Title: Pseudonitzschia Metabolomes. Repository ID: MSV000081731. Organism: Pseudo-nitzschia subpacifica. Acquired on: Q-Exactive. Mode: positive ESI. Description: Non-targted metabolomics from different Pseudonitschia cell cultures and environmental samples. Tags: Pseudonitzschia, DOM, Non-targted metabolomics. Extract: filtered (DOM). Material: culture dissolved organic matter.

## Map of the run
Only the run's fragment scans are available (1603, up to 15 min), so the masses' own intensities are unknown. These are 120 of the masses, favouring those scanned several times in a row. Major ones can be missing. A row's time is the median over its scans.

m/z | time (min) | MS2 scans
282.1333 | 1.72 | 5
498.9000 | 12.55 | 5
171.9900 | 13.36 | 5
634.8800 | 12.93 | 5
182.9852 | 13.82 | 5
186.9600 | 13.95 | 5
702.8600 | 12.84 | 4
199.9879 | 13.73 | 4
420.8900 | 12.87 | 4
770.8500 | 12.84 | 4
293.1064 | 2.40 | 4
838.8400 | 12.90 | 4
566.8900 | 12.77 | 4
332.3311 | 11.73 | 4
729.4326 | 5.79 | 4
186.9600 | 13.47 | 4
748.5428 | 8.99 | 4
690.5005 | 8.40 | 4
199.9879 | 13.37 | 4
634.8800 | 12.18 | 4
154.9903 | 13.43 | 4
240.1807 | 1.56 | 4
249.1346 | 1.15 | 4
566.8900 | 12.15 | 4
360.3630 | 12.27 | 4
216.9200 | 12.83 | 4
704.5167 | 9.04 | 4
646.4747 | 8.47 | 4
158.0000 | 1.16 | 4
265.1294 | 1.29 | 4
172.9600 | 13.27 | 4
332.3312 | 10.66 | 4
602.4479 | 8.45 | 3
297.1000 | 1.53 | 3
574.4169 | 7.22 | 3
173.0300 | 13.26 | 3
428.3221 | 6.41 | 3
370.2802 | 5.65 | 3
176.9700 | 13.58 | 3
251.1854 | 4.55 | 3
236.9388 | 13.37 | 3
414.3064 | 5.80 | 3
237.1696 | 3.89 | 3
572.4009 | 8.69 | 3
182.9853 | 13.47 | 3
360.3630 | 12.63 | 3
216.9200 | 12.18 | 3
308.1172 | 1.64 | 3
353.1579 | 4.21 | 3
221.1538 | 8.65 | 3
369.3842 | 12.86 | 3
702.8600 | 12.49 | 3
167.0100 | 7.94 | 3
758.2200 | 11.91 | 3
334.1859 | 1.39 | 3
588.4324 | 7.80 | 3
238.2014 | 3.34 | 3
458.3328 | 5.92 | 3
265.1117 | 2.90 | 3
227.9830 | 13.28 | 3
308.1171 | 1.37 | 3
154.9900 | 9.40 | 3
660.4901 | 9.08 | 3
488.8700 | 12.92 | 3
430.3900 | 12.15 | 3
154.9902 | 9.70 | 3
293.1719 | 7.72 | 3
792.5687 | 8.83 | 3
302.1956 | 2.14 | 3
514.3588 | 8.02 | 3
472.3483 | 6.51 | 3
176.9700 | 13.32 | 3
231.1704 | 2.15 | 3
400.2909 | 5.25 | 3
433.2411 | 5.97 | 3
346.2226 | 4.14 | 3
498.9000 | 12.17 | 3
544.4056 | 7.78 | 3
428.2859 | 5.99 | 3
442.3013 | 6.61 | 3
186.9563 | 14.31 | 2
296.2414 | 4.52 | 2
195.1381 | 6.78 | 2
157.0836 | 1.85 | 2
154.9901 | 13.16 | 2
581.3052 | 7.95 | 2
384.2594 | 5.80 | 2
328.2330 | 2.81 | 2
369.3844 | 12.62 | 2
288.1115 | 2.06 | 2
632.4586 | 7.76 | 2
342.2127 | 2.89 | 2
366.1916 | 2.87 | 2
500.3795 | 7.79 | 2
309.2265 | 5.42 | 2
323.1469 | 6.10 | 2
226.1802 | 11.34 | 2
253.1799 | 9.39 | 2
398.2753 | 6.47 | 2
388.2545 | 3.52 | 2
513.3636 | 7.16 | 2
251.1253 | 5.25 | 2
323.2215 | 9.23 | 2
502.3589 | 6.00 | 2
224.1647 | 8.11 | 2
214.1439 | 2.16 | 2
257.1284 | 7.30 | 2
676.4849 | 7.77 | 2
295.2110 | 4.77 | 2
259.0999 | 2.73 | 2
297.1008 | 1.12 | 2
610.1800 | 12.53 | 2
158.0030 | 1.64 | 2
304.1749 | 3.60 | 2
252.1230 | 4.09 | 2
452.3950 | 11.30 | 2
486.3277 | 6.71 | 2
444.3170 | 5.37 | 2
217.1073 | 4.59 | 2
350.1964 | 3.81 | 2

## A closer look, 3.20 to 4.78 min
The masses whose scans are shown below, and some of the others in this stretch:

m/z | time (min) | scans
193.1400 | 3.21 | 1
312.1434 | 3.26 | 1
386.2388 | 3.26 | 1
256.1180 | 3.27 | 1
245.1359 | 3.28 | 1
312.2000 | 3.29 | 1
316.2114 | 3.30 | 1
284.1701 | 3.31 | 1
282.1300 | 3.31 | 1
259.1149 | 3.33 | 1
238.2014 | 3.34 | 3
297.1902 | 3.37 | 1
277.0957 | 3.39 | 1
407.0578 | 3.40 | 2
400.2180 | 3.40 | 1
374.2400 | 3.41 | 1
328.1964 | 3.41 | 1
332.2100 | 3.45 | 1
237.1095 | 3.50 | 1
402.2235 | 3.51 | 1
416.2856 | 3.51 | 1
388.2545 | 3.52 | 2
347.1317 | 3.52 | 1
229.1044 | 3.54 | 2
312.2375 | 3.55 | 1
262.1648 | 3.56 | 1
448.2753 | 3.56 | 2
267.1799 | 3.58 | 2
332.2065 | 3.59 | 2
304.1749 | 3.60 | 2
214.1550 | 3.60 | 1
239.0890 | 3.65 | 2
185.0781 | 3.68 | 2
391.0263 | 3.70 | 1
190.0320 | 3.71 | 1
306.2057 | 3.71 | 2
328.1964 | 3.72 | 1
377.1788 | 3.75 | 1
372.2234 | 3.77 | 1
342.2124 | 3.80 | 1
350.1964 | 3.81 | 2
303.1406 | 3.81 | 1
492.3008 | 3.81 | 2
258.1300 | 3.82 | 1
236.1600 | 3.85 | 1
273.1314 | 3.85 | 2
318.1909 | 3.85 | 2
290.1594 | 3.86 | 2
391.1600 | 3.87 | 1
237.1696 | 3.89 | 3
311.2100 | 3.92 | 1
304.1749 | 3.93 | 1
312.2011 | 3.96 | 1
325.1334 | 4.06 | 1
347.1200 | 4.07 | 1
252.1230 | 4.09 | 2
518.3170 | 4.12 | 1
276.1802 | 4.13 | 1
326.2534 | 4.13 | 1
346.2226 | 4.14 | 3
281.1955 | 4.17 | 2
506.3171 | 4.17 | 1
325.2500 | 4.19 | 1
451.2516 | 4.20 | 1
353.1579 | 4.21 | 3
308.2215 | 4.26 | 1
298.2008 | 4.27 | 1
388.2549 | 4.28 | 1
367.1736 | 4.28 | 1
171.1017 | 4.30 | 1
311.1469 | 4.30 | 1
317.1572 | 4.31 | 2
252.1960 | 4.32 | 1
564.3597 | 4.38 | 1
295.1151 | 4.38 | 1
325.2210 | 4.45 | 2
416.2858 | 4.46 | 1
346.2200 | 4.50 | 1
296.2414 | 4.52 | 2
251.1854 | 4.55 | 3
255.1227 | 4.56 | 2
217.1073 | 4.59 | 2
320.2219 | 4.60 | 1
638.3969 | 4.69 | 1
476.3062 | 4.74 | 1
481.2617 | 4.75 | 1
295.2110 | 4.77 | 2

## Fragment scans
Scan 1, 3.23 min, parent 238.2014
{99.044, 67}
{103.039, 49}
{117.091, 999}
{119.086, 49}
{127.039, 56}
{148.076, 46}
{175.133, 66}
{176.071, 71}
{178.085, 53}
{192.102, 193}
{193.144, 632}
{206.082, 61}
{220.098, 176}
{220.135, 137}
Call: Ion formula probably C11H28NO4+. Estimated probability 0.61.
Annotated peaks: 193.144 = C9H21O4+ (loss of C2H7N) | 175.133 = C9H19O3+ | 119.086 = C9H11+ | 117.091 = C6H13O2+ | 103.039 = C4H7O3+ | 99.044 = C5H7O2+

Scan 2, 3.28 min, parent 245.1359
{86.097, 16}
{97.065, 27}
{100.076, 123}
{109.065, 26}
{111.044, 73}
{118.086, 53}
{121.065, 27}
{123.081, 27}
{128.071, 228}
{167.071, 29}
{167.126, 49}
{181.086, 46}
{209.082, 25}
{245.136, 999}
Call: Composition C10H22NaO5+; not identified further. This ion alone may not settle the call.

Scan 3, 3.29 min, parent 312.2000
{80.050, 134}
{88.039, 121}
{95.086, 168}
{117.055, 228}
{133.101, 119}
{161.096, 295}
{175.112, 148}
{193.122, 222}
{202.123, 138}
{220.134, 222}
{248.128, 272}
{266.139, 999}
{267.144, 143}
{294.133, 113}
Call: By mass alone: 133.101 C10H13+, 95.086 C7H11+, 88.039 C3H6NO2+, 80.050 C5H6N+. No confident formula. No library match.

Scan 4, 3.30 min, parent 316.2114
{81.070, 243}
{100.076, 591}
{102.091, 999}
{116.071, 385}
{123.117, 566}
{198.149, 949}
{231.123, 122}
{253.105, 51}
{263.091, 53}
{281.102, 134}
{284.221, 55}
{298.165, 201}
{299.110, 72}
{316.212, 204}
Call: Ion formula probably C16H30NO5+. Estimated probability 0.69.
Annotated peaks: 316.212 = precursor | 231.123 = C11H19O5+ (loss of C5H11N) | 198.149 = C11H20NO2+ (loss of C5H10O3) | 123.117 = C9H15+ (loss of C7H15NO5) | 116.071 = C5H10NO2+ | 102.091 = C5H12NO+ | 100.076 = C5H10NO+ | 81.070 = C6H9+

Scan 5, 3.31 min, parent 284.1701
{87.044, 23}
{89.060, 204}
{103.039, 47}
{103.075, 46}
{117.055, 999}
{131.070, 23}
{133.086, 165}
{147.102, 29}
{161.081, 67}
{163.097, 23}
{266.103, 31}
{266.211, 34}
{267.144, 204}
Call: Tentatively COC(=O)COCCOCCOCCOCCO (C11H22O7, [M+NH4]+). Estimated probability 0.69. Class: Carboxylic acids and derivatives.
Possible structures for C11H22O7 [M+NH4]+ (probability): 69% COC(=O)COCCOCCOCCOCCO | 31% other
Annotated peaks: 267.144 = C11H23O7+ (loss of NH3) | 133.086 = C6H13O3+ (loss of C5H13NO4) | 117.055 = C5H9O3+ | 103.075 = C5H11O2+ (loss of C6H15NO5) | 103.039 = C4H7O3+ | 89.060 = C4H9O2+ (loss of C7H17NO5)

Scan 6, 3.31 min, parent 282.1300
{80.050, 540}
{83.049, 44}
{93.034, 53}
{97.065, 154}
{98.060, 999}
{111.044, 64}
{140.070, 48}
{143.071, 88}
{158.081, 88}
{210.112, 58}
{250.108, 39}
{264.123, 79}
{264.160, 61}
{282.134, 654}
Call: Tentative formulas, best first: C9H20N3O7+, score 0.85. The first would be C9H19N3O7 as [M+H]+. If C9H20N3O7+: assigned product ions: 158.081 C7H12NO3+, 143.071 C7H11O3+, 140.070 C7H10NO2+, 111.044 C6H7O2+, 98.060 C5H8NO+, 97.065 C6H9O+, 93.034 C6H5O+, 83.049 C5H7O+, 80.050 C5H6N+. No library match.

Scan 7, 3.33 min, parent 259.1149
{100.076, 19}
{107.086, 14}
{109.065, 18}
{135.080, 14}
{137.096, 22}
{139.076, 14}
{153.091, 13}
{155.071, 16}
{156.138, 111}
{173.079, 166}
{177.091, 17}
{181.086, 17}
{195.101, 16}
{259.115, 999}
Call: By mass alone: 109.065 C7H9O+, 107.086 C8H11+, 100.076 C5H10NO+. No confident formula. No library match.

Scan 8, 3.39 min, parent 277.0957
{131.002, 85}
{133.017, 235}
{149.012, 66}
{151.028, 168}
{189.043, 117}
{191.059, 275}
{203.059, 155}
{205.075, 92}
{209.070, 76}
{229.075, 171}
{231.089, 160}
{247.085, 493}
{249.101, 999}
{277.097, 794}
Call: Likely calcium adduct ion: CaC10H21O6+. Estimated probability 0.95.

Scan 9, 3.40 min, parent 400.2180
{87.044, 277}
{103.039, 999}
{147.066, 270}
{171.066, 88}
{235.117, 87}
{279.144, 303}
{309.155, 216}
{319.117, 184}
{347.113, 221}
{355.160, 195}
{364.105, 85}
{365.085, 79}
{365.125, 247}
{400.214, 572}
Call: Losses from the precursor: C2H7N to 355.160, C3H9NO2 to 309.155. Tentative formulas, best first: C16H34NO10+, score 0.61. If C16H34NO10+: fragment formulas: 355.160 C14H27O10+, 309.155 C13H25O8+, 279.144 C12H23O7+, 235.117 C10H19O6+, 171.066 C8H11O4+, 147.066 C6H11O4+, 103.039 C4H7O3+, 87.044 C4H7O2+. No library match.

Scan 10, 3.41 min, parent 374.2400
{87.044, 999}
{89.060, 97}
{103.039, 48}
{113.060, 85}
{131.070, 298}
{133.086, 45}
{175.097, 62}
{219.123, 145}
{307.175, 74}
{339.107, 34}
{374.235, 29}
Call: Ion formula probably C15H36NO9+. Estimated probability 0.66.
Possible structures for C15H32O9 [M+NH4]+ (probability): 41% COC(O)COCCOCCOCCOCCOCCOCCO | 59% other
Annotated peaks: 374.235 = precursor | 307.175 = C14H27O7+ | 175.097 = C8H15O4+ | 133.086 = C6H13O3+ | 131.070 = C6H11O3+ | 113.060 = C6H9O2+ | 103.039 = C4H7O3+ | 89.060 = C4H9O2+ | 87.044 = C4H7O2+

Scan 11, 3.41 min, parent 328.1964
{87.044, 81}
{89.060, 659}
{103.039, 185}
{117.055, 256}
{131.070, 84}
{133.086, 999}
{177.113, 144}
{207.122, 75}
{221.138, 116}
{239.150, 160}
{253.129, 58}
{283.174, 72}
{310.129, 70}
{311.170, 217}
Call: Tentatively O=COCCOCCOCCOCCOCCOCCO or a related isomer (C13H26O8, [M+NH4]+). Estimated probability 0.51.
Possible structures for C13H26O8 [M+NH4]+ (probability): 35% O=COCCOCCOCCOCCOCCOCCO | 4% COC(=O)COCCOCCOCCOCCOCCO | 61% other
Annotated peaks: 311.170 = C13H27O8+ (loss of NH3) | 253.129 = C10H21O7+ (loss of C3H9NO) | 239.150 = C10H23O6+ (loss of C3H7NO2) | 221.138 = C10H21O5+ (loss of C3H9NO3) | 207.122 = C9H19O5+ (loss of C4H11NO3) | 177.113 = C8H17O4+ (loss of C5H13NO4) | 133.086 = C6H13O3+ (loss of C7H17NO5) | 131.070 = C6H11O3+ | 117.055 = C5H9O3+ | 103.039 = C4H7O3+ | 89.060 = C4H9O2+ | 87.044 = C4H7O2+

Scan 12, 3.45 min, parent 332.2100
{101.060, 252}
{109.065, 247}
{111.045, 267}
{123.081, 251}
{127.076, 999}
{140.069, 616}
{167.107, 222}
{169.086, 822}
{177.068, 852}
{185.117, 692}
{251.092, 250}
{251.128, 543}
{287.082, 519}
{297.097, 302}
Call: By mass alone: 127.076 C7H11O2+, 123.081 C8H11O+, 111.045 C6H7O2+, 109.065 C7H9O+, 101.060 C5H9O2+. No confident formula. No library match.

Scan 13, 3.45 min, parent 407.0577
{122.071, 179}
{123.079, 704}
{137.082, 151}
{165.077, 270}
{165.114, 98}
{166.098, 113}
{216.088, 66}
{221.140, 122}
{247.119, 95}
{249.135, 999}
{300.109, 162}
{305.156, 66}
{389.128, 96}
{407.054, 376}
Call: By mass alone: 166.098 C8H12N3O+, 165.114 C8H13N4+, 137.082 C6H9N4+, 122.071 C6H8N3+. No confident formula. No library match.

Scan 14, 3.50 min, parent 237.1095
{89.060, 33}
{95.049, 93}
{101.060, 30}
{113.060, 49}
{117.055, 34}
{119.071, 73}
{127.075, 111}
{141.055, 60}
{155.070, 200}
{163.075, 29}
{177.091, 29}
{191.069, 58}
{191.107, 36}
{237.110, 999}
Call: Likely formula C11H18O4 ([M+Na]+, ion C11H18NaO4+). Estimated probability 0.82.
Annotated peaks: 237.110 = precursor | 191.069 = C9H12NaO3+ (loss of C2H6O) | 177.091 = C11H13O2+ | 163.075 = C10H11O2+ | 155.070 = C8H11O3+ (loss of C3H7NaO) | 141.055 = C7H9O3+ (loss of C4H9NaO) | 127.075 = C7H11O2+ (loss of C4H7NaO2) | 119.071 = C5H11O3+ (loss of C6H7NaO) | 117.055 = C5H9O3+ (loss of C6H9NaO) | 113.060 = C6H9O2+ (loss of C5H9NaO2) | 101.060 = C5H9O2+ (loss of C6H9NaO2) | 95.049 = C6H7O+ (loss of C5H11NaO3) | 89.060 = C4H9O2+ (loss of C7H9NaO2)

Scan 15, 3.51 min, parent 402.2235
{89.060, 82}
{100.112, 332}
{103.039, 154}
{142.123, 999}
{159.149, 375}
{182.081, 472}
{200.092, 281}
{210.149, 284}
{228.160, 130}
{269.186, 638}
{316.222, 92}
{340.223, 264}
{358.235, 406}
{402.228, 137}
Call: Ion formula probably C18H32N3O7+. Estimated probability 0.60.
Annotated peaks: 402.228 = precursor | 358.235 = C17H32N3O5+ (loss of CO2) | 340.223 = C17H30N3O4+ (loss of CH2O3) | 316.222 = C15H30N3O4+ (loss of C3H2O3) | 269.186 = C14H25N2O3+ (loss of C4H7NO4) | 228.160 = C12H22NO3+ (loss of C6H10N2O4) | 210.149 = C12H20NO2+ (loss of C6H12N2O5) | 200.092 = C9H14NO4+ | 182.081 = C9H12NO3+ | 159.149 = C8H19N2O+ | 142.123 = C8H16NO+ | 103.039 = C4H7O3+ | 100.112 = C6H14N+ | 89.060 = C4H9O2+

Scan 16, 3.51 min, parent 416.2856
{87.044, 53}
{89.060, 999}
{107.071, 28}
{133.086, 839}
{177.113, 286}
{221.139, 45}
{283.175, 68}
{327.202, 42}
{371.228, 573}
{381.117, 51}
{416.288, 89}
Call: Likely formula C18H38O9 ([M+NH4]+, ion C18H42NO9+). Estimated probability 0.84. Class: Organooxygen compounds.
Possible structures for C18H38O9 [M+NH4]+ (probability): 41% 3,6,9,12,15,18,21,24-octaoxahexacosan-1-ol, CCOCCOCCOCCOCCOCCOCCOCCOCCO | 59% other
Annotated peaks: 416.288 = precursor | 371.228 = C16H35O9+ (loss of C2H7N) | 327.202 = C14H31O8+ (loss of C4H11NO) | 283.175 = C12H27O7+ (loss of C6H15NO2) | 221.139 = C10H21O5+ | 177.113 = C8H17O4+ | 133.086 = C6H13O3+ | 89.060 = C4H9O2+ | 87.044 = C4H7O2+

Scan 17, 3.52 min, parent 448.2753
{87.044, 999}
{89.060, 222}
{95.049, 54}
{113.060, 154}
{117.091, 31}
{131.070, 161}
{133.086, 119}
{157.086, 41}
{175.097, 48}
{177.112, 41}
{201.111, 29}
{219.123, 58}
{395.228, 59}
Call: Ion formula probably C18H42NO11+. Estimated probability 0.66.
Annotated peaks: 395.228 = C18H35O9+ (loss of 2 H2O + NH3) | 219.123 = C10H19O5+ | 177.112 = C8H17O4+ | 175.097 = C8H15O4+ | 157.086 = C8H13O3+ | 133.086 = C6H13O3+ | 131.070 = C6H11O3+ | 113.060 = C6H9O2+ | 95.049 = C6H7O+ | 89.060 = C4H9O2+ | 87.044 = C4H7O2+

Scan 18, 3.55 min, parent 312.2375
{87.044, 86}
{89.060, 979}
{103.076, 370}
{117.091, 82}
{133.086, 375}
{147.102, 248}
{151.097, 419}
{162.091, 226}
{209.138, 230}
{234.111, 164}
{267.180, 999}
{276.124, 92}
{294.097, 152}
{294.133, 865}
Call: Likely formula C14H30O6 ([M+NH4]+, ion C14H34NO6+). Estimated probability 0.82.
Annotated peaks: 267.180 = C12H27O6+ (loss of C2H7N) | 209.138 = C9H21O5+ (loss of C5H13NO) | 151.097 = C6H15O4+ (loss of C8H19NO2) | 147.102 = C7H15O3+ | 133.086 = C6H13O3+ | 117.091 = C6H13O2+ | 103.076 = C5H11O2+ | 89.060 = C4H9O2+ | 87.044 = C4H7O2+

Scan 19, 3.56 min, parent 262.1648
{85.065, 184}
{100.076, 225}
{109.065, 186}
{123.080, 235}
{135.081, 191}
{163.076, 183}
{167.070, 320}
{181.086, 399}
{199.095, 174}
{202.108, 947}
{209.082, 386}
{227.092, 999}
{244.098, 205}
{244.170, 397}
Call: Ion formula probably C12H24NO5+. This scan alone may not settle the call. Estimated probability 0.81.
Annotated peaks: 202.108 = C9H16NO4+ (loss of C3H8O) | 181.086 = C10H13O3+ | 167.070 = C9H11O3+ | 163.076 = C10H11O2+ | 135.081 = C9H11O+ | 123.080 = C8H11O+ | 109.065 = C7H9O+ | 85.065 = C5H9O+ (loss of C7H15NO4)

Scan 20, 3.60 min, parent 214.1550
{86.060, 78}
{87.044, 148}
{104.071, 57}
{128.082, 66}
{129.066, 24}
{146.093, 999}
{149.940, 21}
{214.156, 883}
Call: Likely formula C10H19N3O2 ([M+H]+, ion C10H20N3O2+). Estimated probability 0.99.
Possible structures for C10H19N3O2 [M+H]+ (probability): 21% CC(C)=CCNC(N)=NCCCC(=O)O | 10% N-(3-carboxypropyl)-N-(3-methyl-2-butenyl) guanidine, CC(C)=CCN(CCCC(=O)O)C(=N)N | 6% CC(C)=CCOC(=O)CCCN=C(N)N (in silico) | 63% other
Annotated peaks: 214.156 = precursor | 146.093 = C5H12N3O2+ (loss of C5H8) | 128.082 = C5H10N3O+ (loss of C5H10O) | 104.071 = C4H10NO2+ (loss of C6H10N2) | 87.044 = C4H7O2+ (loss of C6H13N3) | 86.060 = C4H8NO+ (loss of C6H12N2O)

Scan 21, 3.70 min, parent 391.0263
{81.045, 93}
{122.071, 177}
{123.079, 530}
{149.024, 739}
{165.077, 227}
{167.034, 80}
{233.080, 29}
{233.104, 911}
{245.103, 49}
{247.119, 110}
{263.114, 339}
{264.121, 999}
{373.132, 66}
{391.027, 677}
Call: By mass alone: 122.071 C6H8N3+, 81.045 C4H5N2+. No confident formula. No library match.

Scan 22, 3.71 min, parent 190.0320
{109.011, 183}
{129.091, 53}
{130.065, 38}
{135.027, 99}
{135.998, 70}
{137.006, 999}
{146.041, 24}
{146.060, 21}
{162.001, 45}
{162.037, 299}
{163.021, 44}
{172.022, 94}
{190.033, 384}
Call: Composition C10H8NOS+; not identified further. Estimated probability 0.99.
Annotated peaks: 190.033 = precursor | 172.022 = C10H6NS+ (loss of H2O) | 163.021 = C9H7OS+ (loss of HCN) | 162.037 = C9H8NS+ (loss of CO) | 137.006 = C7H5OS+ (loss of C3H3N) | 135.027 = C8H7S+ (loss of C2HNO) | 109.011 = C6H5S+ (loss of C4H3NO)

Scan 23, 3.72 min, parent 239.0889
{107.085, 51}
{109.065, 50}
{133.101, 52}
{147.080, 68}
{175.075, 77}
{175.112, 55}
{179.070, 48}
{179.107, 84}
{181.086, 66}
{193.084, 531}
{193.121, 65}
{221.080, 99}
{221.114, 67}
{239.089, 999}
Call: Likely formula C10H16O5 ([M+Na]+, ion C10H16NaO5+). Estimated probability 0.91.
Annotated peaks: 239.089 = precursor | 221.080 = C10H14NaO4+ (loss of H2O) | 193.084 = C9H14NaO3+ (loss of CH2O2) | 181.086 = C10H13O3+ | 179.070 = C10H11O3+ | 147.080 = C10H11O+ | 109.065 = C7H9O+ (loss of C3H7NaO4) | 107.085 = C8H11+ (loss of C2H5NaO5)

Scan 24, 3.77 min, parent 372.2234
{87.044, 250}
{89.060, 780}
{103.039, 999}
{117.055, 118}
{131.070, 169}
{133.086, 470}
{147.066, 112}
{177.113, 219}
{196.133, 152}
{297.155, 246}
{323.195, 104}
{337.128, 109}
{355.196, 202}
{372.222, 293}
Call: Likely formula C15H30O9 ([M+NH4]+, ion C15H34NO9+). Estimated probability 0.85.
Possible structures for C15H30O9 [M+NH4]+ (probability): 14% O=C(O)CCOCCOCCOCCOCCOCCOCCO | 8% COC(=O)COCCOCCOCCOCCOCCOCCO | 5% O=COCCOCCOCCOCCOCCOCCOCCO (in silico) | 73% other
Annotated peaks: 372.222 = precursor | 355.196 = C15H31O9+ (loss of NH3) | 297.155 = C12H25O8+ (loss of C3H9NO) | 196.133 = C11H18NO2+ | 177.113 = C8H17O4+ (loss of C7H17NO5) | 147.066 = C6H11O4+ | 133.086 = C6H13O3+ | 131.070 = C6H11O3+ | 117.055 = C5H9O3+ | 103.039 = C4H7O3+ | 89.060 = C4H9O2+ | 87.044 = C4H7O2+

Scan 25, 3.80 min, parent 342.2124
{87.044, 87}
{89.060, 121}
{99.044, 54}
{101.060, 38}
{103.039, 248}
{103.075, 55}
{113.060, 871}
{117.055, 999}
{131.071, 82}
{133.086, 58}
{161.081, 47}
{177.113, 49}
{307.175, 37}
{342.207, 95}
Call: Likely formula C14H28O8 ([M+NH4]+, ion C14H32NO8+). Estimated probability 0.94.
Annotated peaks: 177.113 = C8H17O4+ (loss of C6H15NO4) | 161.081 = C7H13O4+ | 133.086 = C6H13O3+ | 131.071 = C6H11O3+ | 117.055 = C5H9O3+ | 113.060 = C6H9O2+ | 103.075 = C5H11O2+ | 103.039 = C4H7O3+ | 99.044 = C5H7O2+ | 89.060 = C4H9O2+ | 87.044 = C4H7O2+

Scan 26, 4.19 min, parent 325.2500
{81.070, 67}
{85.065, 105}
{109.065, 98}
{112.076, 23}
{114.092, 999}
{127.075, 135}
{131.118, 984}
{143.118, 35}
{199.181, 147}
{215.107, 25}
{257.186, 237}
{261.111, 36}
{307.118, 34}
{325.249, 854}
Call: Composition C18H33N2O3+; not identified further. Estimated probability 1.00.
Annotated peaks: 325.249 = precursor | 257.186 = C13H25N2O3+ (loss of C5H8) | 199.181 = C11H23N2O+ (loss of C7H10O2) | 131.118 = C6H15N2O+ (loss of C12H18O2) | 127.075 = C7H11O2+ (loss of C11H22N2O) | 114.092 = C6H12NO+ | 109.065 = C7H9O+ | 85.065 = C5H9O+ | 81.070 = C6H9+

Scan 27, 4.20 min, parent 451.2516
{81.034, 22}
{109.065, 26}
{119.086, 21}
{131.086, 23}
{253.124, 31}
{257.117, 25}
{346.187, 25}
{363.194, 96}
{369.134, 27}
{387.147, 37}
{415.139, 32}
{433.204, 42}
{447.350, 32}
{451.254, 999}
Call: Composition C19H40NaO10+; not identified further. This ion alone may not settle the call.

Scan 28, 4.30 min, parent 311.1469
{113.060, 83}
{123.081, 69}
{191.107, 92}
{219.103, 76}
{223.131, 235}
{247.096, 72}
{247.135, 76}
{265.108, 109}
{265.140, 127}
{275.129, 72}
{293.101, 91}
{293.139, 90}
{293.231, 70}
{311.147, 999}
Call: Ion formula probably C14H24NaO6+. Estimated probability 0.81.
Annotated peaks: 311.147 = precursor | 265.140 = C13H22NaO4+ (loss of CH2O2) | 223.131 = C11H20NaO3+ (loss of C3H4O3) | 191.107 = C12H15O2+ | 123.081 = C8H11O+ (loss of C6H13NaO5) | 113.060 = C6H9O2+ (loss of C8H15NaO4)

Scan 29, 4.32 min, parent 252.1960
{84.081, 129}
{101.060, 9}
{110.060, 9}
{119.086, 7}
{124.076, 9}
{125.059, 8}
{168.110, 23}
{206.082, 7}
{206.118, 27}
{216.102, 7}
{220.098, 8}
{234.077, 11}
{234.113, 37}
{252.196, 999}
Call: Composition C15H26NO2+; not identified further. Estimated probability 0.96.
Annotated peaks: 252.196 = precursor | 125.059 = C7H9O2+ (loss of C8H17N) | 124.076 = C7H10NO+ (loss of C8H16O) | 119.086 = C9H11+ (loss of C6H15NO2) | 110.060 = C6H8NO+ (loss of C9H18O) | 101.060 = C5H9O2+ (loss of C10H17N) | 84.081 = C5H10N+ (loss of C10H16O2)

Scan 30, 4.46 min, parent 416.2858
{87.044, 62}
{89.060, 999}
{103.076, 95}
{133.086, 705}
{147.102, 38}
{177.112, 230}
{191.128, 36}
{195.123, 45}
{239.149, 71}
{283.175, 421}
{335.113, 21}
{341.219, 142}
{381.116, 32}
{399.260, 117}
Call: Likely formula C18H38O9 ([M+NH4]+, ion C18H42NO9+). Estimated probability 0.97. Class: Organooxygen compounds.
Annotated peaks: 399.260 = C18H39O9+ (loss of NH3) | 341.219 = C15H33O8+ (loss of C3H9NO) | 283.175 = C12H27O7+ (loss of C6H15NO2) | 239.149 = C10H23O6+ (loss of C8H19NO3) | 195.123 = C8H19O5+ | 177.112 = C8H17O4+ | 133.086 = C6H13O3+ | 103.076 = C5H11O2+ | 89.060 = C4H9O2+ | 87.044 = C4H7O2+

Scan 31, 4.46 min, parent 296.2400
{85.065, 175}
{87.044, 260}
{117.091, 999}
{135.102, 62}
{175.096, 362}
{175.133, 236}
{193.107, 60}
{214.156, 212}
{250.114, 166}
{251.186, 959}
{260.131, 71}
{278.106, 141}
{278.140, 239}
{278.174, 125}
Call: By mass alone: 87.044 C4H7O2+, 85.065 C5H9O+. No confident formula. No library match.

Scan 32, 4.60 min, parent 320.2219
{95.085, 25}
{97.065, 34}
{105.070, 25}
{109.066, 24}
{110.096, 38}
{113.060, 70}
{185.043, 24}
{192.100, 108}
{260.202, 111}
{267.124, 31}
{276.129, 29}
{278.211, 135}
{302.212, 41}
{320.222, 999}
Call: Composition C19H30NO3+; not identified further. Estimated probability 0.99.
Annotated peaks: 320.222 = precursor | 302.212 = C19H28NO2+ (loss of H2O) | 278.211 = C17H28NO2+ (loss of C2H2O) | 260.202 = C17H26NO+ (loss of C2H4O2) | 113.060 = C6H9O2+ | 110.096 = C7H12N+ | 109.066 = C7H9O+ | 105.070 = C8H9+ | 97.065 = C6H9O+ | 95.085 = C7H11+

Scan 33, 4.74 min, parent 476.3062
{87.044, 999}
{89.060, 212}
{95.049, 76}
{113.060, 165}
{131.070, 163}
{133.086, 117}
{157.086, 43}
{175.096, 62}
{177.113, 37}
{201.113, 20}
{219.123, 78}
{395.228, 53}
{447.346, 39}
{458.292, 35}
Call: Tentatively decaethylene glycol, OCCOCCOCCOCCOCCOCCOCCOCCOCCOCCO (C20H42O11, [M+NH4]+). Estimated probability 0.61. Class: Organooxygen compounds.
Possible structures for C20H42O11 [M+NH4]+ (probability): 61% decaethylene glycol, OCCOCCOCCOCCOCCOCCOCCOCCOCCOCCO | 3% COC(COCCOCCOCCOCCOCCOCCOCCOCCO)OC | 36% other
Annotated peaks: 395.228 = C18H35O9+ | 219.123 = C10H19O5+ | 175.096 = C8H15O4+ | 157.086 = C8H13O3+ | 133.086 = C6H13O3+ | 131.070 = C6H11O3+ | 113.060 = C6H9O2+ | 95.049 = C6H7O+ | 89.060 = C4H9O2+ | 87.044 = C4H7O2+

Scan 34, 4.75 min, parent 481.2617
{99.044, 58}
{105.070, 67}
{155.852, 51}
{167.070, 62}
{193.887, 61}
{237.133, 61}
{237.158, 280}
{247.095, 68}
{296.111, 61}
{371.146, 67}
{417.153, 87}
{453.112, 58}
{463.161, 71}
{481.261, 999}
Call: Appears at about the same time as scan 33, and the two masses fit one molecule, C20H42O11, as [M+NH4]+ there and [M+Na]+ here. That would make the ion C20H42NaO11+.

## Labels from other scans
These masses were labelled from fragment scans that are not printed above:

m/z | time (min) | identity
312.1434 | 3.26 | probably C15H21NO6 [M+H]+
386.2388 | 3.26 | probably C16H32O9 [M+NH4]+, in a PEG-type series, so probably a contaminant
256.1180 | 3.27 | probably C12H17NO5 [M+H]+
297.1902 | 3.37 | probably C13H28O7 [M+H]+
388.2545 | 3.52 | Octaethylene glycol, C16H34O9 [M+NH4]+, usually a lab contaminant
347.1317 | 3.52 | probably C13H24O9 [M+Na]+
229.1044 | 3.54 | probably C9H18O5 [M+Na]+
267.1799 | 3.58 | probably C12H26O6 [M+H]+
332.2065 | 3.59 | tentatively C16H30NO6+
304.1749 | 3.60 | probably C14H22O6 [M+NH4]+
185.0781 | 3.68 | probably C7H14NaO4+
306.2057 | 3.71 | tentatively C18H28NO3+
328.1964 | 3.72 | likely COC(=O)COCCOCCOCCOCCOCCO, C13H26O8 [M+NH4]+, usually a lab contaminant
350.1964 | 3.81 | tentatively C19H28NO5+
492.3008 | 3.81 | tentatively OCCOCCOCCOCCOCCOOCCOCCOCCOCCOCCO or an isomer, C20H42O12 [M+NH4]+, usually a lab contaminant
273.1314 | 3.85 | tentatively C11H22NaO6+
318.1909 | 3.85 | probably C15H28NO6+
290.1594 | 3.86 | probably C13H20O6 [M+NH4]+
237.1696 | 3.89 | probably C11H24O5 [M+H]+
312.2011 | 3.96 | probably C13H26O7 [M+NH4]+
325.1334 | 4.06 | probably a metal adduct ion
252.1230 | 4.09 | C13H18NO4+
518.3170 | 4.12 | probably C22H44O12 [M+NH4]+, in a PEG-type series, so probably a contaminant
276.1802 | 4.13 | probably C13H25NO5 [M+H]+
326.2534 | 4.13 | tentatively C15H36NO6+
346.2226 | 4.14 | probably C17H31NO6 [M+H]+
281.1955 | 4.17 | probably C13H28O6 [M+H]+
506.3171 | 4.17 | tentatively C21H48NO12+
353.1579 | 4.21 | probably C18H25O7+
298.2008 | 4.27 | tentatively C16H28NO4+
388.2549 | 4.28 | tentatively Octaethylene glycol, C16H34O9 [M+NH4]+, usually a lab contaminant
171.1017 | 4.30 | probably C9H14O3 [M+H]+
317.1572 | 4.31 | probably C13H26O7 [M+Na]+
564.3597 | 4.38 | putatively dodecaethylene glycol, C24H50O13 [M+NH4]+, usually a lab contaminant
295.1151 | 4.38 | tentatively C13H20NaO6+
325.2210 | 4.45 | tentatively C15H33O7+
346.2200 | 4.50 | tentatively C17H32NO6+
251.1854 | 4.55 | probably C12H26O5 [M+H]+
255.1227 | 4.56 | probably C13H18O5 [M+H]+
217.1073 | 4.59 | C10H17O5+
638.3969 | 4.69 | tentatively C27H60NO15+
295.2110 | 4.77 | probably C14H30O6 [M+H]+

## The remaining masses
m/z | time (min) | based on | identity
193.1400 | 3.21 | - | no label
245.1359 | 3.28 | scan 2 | probably C10H22NaO5+
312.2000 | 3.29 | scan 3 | no label
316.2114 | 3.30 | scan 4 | tentatively C16H30NO5+
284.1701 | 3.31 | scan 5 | tentatively COC(=O)COCCOCCOCCOCCO, C11H22O7 [M+NH4]+, usually a lab contaminant
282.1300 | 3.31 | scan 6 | no label
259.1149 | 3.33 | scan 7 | no label
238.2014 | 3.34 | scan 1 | tentatively C11H28NO4+
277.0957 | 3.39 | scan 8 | probably a calcium adduct ion
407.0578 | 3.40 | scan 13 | no label
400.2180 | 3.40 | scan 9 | no label
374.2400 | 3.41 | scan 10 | tentatively C15H36NO9+
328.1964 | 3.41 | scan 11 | tentatively O=COCCOCCOCCOCCOCCOCCO or an isomer, C13H26O8 [M+NH4]+, usually a lab contaminant
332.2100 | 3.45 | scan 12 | no label
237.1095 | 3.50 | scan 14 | probably C11H18O4 [M+Na]+
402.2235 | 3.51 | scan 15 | tentatively C18H32N3O7+
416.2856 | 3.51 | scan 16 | probably C18H38O9 [M+NH4]+, in a PEG-type series, so probably a contaminant
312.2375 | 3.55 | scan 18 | probably C14H30O6 [M+NH4]+
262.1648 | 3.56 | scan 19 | tentatively C12H24NO5+
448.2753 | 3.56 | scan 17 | tentatively C18H42NO11+, in a PEG-type series, so probably a contaminant
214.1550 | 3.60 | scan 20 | probably C10H19N3O2 [M+H]+
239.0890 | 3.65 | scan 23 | probably C10H16O5 [M+Na]+
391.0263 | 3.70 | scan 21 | no label
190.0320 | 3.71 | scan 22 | C10H8NOS+
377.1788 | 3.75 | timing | probably [M+Na]+ of the molecule that gives 372.2234 (C15H30O9)
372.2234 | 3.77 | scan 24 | probably C15H30O9 [M+NH4]+
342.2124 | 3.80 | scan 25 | probably C14H28O8 [M+NH4]+, in a PEG-type series, so probably a contaminant
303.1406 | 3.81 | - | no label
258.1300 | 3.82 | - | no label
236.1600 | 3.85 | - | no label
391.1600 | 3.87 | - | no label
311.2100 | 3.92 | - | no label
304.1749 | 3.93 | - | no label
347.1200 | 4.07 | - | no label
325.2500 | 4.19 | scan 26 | C18H33N2O3+
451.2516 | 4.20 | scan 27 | probably C19H40NaO10+
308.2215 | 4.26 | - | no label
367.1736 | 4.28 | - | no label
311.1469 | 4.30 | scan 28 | tentatively C14H24NaO6+
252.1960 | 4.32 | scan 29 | C15H26NO2+
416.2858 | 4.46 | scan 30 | probably C18H38O9 [M+NH4]+
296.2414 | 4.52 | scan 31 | no label
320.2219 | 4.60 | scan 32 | C19H30NO3+
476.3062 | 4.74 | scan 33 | tentatively decaethylene glycol, C20H42O11 [M+NH4]+, usually a lab contaminant
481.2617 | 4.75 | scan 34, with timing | probably [M+Na]+ of the molecule that gives 476.3062 (tentatively decaethylene glycol), usually a lab contaminant

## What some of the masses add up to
- At 3.77 min, 2 masses probably come from one molecule, C15H30O9: 372.2234 [M+NH4]+ and 377.1788 [M+Na]+.
- At 4.74 min, 2 masses probably come from one molecule, tentatively decaethylene glycol (C20H42O11), usually a lab contaminant: 476.3062 [M+NH4]+ and 481.2617 [M+Na]+.